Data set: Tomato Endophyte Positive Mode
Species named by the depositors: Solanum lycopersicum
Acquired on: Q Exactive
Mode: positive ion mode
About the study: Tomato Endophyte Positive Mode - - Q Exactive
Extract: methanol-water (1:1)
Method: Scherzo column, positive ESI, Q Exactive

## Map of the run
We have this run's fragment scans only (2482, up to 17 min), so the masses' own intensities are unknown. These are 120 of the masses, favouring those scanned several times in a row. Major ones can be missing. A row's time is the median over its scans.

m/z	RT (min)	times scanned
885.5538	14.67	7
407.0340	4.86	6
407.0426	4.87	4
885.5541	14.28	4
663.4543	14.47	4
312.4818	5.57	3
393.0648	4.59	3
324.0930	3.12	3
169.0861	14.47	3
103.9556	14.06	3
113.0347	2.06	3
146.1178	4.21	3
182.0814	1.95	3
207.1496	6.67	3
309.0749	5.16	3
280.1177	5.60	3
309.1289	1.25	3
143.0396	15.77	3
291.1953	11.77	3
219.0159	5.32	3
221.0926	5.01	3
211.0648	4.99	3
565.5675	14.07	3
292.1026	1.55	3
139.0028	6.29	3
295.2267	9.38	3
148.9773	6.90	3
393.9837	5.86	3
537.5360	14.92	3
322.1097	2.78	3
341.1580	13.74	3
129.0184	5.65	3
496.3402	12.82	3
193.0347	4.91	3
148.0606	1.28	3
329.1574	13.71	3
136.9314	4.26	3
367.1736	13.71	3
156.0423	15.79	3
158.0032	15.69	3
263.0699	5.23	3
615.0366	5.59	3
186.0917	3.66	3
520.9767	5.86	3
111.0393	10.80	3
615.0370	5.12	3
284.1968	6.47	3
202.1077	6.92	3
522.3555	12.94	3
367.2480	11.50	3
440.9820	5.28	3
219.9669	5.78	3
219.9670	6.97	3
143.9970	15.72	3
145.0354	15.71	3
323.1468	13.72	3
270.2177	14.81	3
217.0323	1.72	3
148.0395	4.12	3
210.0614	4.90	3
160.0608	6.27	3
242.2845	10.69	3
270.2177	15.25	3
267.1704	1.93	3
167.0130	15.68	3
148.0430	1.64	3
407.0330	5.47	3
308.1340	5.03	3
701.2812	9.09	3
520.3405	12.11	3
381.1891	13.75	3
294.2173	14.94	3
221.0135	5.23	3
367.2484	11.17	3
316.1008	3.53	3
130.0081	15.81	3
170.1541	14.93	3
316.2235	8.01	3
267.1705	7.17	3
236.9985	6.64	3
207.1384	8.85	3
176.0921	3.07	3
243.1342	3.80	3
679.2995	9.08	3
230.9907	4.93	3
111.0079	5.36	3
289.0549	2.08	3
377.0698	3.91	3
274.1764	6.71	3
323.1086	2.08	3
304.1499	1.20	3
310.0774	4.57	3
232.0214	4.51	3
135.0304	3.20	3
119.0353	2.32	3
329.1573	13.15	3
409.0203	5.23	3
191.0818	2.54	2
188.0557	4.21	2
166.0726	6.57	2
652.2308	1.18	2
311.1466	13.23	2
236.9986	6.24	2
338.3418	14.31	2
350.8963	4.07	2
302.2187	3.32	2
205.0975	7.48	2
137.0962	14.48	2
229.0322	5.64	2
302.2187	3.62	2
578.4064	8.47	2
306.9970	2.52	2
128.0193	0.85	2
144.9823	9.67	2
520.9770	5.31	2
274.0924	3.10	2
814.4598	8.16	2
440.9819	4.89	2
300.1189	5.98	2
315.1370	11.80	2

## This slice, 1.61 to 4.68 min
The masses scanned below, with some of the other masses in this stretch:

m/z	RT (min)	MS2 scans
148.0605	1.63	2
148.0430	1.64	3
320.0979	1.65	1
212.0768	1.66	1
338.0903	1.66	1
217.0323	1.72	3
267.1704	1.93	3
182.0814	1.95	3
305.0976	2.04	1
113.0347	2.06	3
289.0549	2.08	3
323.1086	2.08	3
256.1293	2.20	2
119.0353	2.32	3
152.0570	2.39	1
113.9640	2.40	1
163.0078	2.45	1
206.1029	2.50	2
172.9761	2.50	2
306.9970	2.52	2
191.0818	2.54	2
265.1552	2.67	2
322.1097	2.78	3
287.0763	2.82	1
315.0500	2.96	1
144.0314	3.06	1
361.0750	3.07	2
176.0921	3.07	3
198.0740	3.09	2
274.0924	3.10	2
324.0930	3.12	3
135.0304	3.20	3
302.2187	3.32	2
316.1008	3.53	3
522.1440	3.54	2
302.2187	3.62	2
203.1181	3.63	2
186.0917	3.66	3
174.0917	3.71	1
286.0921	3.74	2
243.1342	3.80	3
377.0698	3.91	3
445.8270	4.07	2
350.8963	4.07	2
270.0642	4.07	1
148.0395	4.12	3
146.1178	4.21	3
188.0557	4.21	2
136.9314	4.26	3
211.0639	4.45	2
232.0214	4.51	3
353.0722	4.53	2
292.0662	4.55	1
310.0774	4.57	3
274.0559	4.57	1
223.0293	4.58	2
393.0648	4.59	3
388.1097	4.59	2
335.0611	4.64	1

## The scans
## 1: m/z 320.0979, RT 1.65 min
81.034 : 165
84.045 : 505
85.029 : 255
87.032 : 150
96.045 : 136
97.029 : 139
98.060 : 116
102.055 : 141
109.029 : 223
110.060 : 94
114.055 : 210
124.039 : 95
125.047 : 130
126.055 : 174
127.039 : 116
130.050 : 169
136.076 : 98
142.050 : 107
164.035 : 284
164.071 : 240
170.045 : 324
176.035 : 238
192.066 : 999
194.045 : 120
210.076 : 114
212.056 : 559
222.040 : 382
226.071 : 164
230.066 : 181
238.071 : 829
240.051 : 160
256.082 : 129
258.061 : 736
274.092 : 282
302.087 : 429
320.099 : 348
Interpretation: Composition C12H18NO9+; not identified further.

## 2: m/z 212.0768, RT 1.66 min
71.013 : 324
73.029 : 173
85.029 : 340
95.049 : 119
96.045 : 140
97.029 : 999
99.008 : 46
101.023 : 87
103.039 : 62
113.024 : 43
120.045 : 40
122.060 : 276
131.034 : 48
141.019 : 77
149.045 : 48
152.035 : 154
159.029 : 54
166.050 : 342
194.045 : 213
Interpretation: Ion formula probably C6H14NO7+. This scan alone may not settle the call.
Possible structures for C6H10O7 [M+NH4]+ (probability): 2,3,4,5-tetrahydroxy-6-oxohexanoic acid, O=CC(O)C(O)C(O)C(O)C(=O)O (7%); Glucuronic acid, O=C(O)C1OC(O)C(O)C(O)C1O (4%); 6-(dioxiran-3-yl)oxane-2,3,4,5-tetrol, OC1OC(C2OO2)C(O)C(O)C1O (3%); none of these (86%)

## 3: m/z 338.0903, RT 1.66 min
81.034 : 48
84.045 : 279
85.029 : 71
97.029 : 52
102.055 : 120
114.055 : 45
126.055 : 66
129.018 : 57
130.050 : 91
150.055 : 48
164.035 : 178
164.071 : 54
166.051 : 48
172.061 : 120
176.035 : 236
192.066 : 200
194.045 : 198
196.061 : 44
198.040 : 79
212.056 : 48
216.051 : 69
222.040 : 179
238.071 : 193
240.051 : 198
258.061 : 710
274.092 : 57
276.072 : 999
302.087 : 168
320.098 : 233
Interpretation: Ranked ion formulas (unconfirmed): C12H20NO8S+ 0.80. Low-mass fragments fit 130.050 C5H8NO3+, 126.055 C6H8NO2+, 102.055 C4H8NO2+, 85.029 C4H5O2+, 84.045 C4H6NO+.

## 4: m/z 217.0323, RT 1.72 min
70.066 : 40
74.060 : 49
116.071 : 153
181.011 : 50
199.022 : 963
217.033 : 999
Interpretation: [M+Na]+ of C6H10O7; a weak lead is 2,3,4,5-tetrahydroxy-6-oxohexanoic acid, O=CC(O)C(O)C(O)C(O)C(=O)O or something close to it.

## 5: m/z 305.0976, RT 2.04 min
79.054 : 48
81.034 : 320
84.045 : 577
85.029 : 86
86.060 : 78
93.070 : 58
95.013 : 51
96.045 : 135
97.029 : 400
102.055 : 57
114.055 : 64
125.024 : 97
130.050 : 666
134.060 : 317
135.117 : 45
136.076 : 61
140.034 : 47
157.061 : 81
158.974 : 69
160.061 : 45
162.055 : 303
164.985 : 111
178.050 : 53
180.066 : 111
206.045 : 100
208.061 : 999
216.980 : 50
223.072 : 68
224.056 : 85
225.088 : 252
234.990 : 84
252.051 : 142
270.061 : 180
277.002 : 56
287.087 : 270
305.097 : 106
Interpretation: Ion formula probably C11H17N2O8+. This ion alone may not settle the call.

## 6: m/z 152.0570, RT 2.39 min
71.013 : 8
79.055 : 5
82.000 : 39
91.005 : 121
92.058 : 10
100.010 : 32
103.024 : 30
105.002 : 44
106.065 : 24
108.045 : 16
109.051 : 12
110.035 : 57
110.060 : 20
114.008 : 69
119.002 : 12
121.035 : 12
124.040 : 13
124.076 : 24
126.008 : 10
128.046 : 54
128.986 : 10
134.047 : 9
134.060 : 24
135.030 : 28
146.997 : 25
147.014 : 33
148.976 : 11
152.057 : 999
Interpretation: Composition C5H6N5O+; not identified further.

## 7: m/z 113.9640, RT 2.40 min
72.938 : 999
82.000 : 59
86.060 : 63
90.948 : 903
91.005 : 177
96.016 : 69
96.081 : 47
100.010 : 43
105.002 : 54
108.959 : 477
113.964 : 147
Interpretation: Probably not a sample metabolite as such: iron adduct ion, FeC2H4NO+.

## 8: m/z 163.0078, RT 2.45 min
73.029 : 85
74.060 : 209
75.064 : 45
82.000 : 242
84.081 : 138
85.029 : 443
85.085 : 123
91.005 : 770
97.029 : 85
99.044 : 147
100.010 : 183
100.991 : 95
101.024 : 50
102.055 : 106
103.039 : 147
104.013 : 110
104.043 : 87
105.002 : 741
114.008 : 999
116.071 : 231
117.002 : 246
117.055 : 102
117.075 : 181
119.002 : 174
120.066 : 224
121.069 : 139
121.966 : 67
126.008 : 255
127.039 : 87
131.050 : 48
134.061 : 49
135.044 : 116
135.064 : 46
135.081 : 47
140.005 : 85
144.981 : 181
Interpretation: Losses from the precursor: CH2O2 to 117.002. Low-mass fragments fit 103.039 C4H7O3+, 99.044 C5H7O2+, 97.029 C5H5O2+, 85.029 C4H5O2+, 73.029 C3H5O2+.

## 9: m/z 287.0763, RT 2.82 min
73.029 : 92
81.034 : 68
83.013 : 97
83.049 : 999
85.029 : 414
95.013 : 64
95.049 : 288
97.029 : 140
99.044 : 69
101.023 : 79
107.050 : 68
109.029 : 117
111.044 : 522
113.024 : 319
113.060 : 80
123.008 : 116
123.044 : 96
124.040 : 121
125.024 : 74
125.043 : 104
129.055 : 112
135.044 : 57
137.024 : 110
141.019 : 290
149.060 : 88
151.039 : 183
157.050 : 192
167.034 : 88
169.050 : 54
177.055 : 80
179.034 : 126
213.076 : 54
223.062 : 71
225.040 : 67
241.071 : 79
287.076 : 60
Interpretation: Assigned product ions: 113.024 C5H5O3+, 111.044 C6H7O2+, 85.029 C4H5O2+, 83.049 C5H7O+. Ion formula probably C12H15O8+.

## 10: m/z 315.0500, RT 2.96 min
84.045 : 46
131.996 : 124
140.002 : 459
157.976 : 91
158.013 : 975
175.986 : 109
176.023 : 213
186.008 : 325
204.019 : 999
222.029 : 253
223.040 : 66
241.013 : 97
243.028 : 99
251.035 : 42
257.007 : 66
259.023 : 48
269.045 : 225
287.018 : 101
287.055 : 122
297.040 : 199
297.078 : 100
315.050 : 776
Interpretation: Probably not a sample metabolite as such: calcium adduct ion, CaC10H15N2O7+.

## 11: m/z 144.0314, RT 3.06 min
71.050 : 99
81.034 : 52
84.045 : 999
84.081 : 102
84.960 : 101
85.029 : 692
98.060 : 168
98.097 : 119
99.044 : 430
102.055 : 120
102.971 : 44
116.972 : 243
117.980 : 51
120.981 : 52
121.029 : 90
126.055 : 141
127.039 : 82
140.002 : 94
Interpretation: Low-mass fragments fit 81.034 C5H5O+.

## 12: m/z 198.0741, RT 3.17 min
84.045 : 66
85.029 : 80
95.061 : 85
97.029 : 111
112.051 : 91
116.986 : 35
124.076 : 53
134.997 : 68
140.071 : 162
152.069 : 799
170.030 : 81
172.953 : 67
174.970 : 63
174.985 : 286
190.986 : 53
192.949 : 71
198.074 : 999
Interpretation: Composition C7H13NNaO4+; not identified further.
Possible structures for C7H13NO4 [M+Na]+ (probability): 2-aminoheptanedioic acid, NC(CCCCC(=O)O)C(=O)O (11%); 2-[[(1R)-1-carboxyethyl]amino]butanoic acid, CCC(NC(C)C(=O)O)C(=O)O (3%); none of these (86%)

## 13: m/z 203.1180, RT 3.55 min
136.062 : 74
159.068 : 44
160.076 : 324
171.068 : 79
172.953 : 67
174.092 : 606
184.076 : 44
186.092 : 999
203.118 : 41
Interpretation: Peaks explained: 186.092 C12H12NO+, 174.092 C11H12NO+. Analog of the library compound (COc1cc2c(cn1)C1NCCC1CC2); mass difference -2.0157, -H2. (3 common, 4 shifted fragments) Likely C12H14N2O, observed as [M+H]+. The scaffold is a hypothesis.

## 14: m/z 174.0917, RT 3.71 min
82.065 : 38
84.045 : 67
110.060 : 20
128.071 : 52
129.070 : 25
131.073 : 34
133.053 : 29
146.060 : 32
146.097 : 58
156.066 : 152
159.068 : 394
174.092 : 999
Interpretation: Composition C11H12NO+; not identified further. May be an in-source fragment.

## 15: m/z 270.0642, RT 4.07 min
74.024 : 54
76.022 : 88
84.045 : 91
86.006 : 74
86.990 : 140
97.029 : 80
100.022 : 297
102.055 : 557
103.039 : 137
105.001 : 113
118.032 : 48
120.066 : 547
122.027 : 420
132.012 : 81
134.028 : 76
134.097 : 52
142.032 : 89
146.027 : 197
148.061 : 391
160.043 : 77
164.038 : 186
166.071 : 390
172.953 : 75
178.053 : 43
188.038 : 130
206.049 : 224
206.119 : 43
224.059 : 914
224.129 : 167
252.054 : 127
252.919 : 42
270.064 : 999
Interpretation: Ion C8H16NO7S+, likely [M+H]+ of C8H15NO7S; structure open. Class: Carboxylic acids and derivatives.
Possible structures for C8H15NO7S [M+H]+ (probability): O=C(O)C(CS)NCC(O)C(O)C(O)C(=O)O (in silico) (7%); O=C(O)C(CS)NC(C(=O)O)C(O)C(O)CO (in silico) (6%); none of these (87%)

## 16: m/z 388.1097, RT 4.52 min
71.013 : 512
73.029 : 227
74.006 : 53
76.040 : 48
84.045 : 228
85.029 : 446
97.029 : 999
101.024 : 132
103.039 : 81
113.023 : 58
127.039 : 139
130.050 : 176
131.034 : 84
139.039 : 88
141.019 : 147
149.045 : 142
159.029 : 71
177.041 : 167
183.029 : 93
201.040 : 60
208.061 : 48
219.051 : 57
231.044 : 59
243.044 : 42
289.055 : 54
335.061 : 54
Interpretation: Assigned product ions: 97.029 C5H5O2+, 85.029 C4H5O2+, 73.029 C3H5O2+, 71.013 C3H3O2+. Composition C12H22NO13+; not identified further.

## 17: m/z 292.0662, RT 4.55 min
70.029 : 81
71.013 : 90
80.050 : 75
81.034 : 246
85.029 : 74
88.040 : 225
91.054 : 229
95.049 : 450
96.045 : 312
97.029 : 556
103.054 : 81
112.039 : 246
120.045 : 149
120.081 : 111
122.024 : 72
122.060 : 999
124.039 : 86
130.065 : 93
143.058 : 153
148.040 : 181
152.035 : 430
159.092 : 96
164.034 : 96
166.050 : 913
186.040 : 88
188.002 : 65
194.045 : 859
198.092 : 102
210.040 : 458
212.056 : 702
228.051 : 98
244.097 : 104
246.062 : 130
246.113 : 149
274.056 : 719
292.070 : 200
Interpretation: Formula only (level 4): ion C10H14NO9+; adduct uncertain.

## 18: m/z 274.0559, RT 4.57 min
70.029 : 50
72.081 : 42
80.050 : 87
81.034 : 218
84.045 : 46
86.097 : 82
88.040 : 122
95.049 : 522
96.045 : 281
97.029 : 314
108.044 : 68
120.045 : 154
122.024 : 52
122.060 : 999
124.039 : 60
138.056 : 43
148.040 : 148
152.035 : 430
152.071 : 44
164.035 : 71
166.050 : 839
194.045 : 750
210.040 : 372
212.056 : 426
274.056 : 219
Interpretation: Ion formula probably C10H12NO8+.

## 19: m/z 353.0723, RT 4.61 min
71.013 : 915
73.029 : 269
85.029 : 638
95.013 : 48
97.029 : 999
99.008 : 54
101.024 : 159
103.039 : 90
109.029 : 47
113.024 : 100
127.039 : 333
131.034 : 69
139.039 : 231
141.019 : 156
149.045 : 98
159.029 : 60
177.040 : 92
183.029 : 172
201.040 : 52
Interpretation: Fragments: 139.039 C7H7O3+, 127.039 C6H7O3+, 97.029 C5H5O2+, 85.029 C4H5O2+, 73.029 C3H5O2+, 71.013 C3H3O2+. Ion C12H17O12+, likely [M+H]+ of C12H16O12; structure open.
Possible structures (probability): Digalacturonate, O=C(O)C1OC(OC2C(C(=O)O)OC(O)C(O)C2O)C(O)C(O)C1O as [M+H-H2O]+ (11%); O=C1OC(CO)C(=O)OC(CO)C(=O)OC(CO)C(=O)OC1CO as [M+H]+ (9%); O=CC(O)C(O)C(O)C(O)C(=O)OC(C=O)C(O)C(O)C(O)C(=O)O as [M+H-H2O]+ (6%); O=C1OC(CO)(C(=O)C(O)CO)C(=O)OC(CO)C(=O)OC1CO as [M+H]+ (4%); none of these (70%)

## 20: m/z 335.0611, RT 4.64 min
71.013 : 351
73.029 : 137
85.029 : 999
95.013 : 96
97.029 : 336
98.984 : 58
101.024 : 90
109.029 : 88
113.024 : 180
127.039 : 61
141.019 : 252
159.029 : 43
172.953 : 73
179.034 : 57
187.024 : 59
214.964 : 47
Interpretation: Assigned ions: 97.029 C5H5O2+, 85.029 C4H5O2+, 71.013 C3H3O2+. Ion formula probably C12H15O11+.

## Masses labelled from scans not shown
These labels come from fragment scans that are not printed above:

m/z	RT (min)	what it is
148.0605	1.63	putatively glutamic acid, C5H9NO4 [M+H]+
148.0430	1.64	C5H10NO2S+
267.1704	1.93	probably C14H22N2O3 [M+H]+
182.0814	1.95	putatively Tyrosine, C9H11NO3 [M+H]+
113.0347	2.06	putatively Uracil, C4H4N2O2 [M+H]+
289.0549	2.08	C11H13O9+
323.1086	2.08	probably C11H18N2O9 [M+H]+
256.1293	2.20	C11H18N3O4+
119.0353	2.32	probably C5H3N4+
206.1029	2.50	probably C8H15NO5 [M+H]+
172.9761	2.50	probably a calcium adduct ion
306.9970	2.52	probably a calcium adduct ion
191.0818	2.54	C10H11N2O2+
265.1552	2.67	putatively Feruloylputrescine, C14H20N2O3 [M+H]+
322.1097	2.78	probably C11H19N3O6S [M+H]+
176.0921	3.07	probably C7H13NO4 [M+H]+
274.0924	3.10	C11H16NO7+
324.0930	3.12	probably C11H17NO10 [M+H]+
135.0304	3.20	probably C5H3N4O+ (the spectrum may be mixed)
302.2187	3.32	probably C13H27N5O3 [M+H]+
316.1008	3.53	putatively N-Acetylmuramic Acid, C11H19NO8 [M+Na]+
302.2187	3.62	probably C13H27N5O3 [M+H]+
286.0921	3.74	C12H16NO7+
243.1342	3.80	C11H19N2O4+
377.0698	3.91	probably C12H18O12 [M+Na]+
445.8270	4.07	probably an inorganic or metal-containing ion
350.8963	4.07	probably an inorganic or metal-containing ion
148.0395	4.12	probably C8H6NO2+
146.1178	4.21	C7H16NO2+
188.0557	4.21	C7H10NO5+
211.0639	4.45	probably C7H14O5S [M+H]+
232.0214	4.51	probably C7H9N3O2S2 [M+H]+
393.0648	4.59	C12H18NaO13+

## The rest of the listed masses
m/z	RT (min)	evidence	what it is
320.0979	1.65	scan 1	C12H18NO9+
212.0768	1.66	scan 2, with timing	probably [M+NH4]+ of the molecule that gives 217.0323 (tentatively 2,3,4,5-tetrahydroxy-6-oxohexanoic acid or an isomer)
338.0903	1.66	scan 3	unassigned
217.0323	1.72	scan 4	tentatively 2,3,4,5-tetrahydroxy-6-oxohexanoic acid or an isomer, C6H10O7 [M+Na]+
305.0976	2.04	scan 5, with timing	probably [M+H-H2O]+ of the molecule that gives 323.1086 (C11H18N2O9)
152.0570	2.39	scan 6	probably C5H6N5O+
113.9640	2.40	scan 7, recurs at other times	probably an iron adduct ion (perhaps background, or a peak's tail)
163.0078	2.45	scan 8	unassigned
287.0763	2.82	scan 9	tentatively C12H15O8+
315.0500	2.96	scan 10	probably a calcium adduct ion
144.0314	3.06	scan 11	unassigned
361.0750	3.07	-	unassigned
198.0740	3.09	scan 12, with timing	probably [M+Na]+ of the molecule that gives 176.0921 (C7H13NO4)
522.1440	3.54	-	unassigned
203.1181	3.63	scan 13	probably C12H14N2O [M+H]+
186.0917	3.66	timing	probably [M+H-NH3]+ of the molecule that gives 203.1181 (C12H14N2O)
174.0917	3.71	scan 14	C11H12NO+
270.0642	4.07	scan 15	probably C8H15NO7S [M+H]+
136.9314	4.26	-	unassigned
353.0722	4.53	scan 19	probably C12H16O12 [M+H]+
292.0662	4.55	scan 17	C10H14NO9+
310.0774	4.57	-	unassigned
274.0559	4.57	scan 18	tentatively C10H12NO8+
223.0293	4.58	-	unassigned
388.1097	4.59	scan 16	C12H22NO13+
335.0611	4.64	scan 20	tentatively C12H15O11+

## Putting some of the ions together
- At 1.72 min, 2 masses probably come from one molecule, tentatively 2,3,4,5-tetrahydroxy-6-oxohexanoic acid or an isomer (C6H10O7): 217.0323 [M+Na]+ and 212.0768 [M+NH4]+.
- At 2.08 min, 2 masses probably come from one molecule, C11H18N2O9: 323.1086 [M+H]+ and 305.0976 [M+H-H2O]+.
- At 3.07 min, 2 masses probably come from one molecule, C7H13NO4: 176.0921 [M+H]+ and 198.0740 [M+Na]+.
- At 3.63 min, 2 masses probably come from one molecule, C12H14N2O: 203.1181 [M+H]+ and 186.0917 [M+H-NH3]+.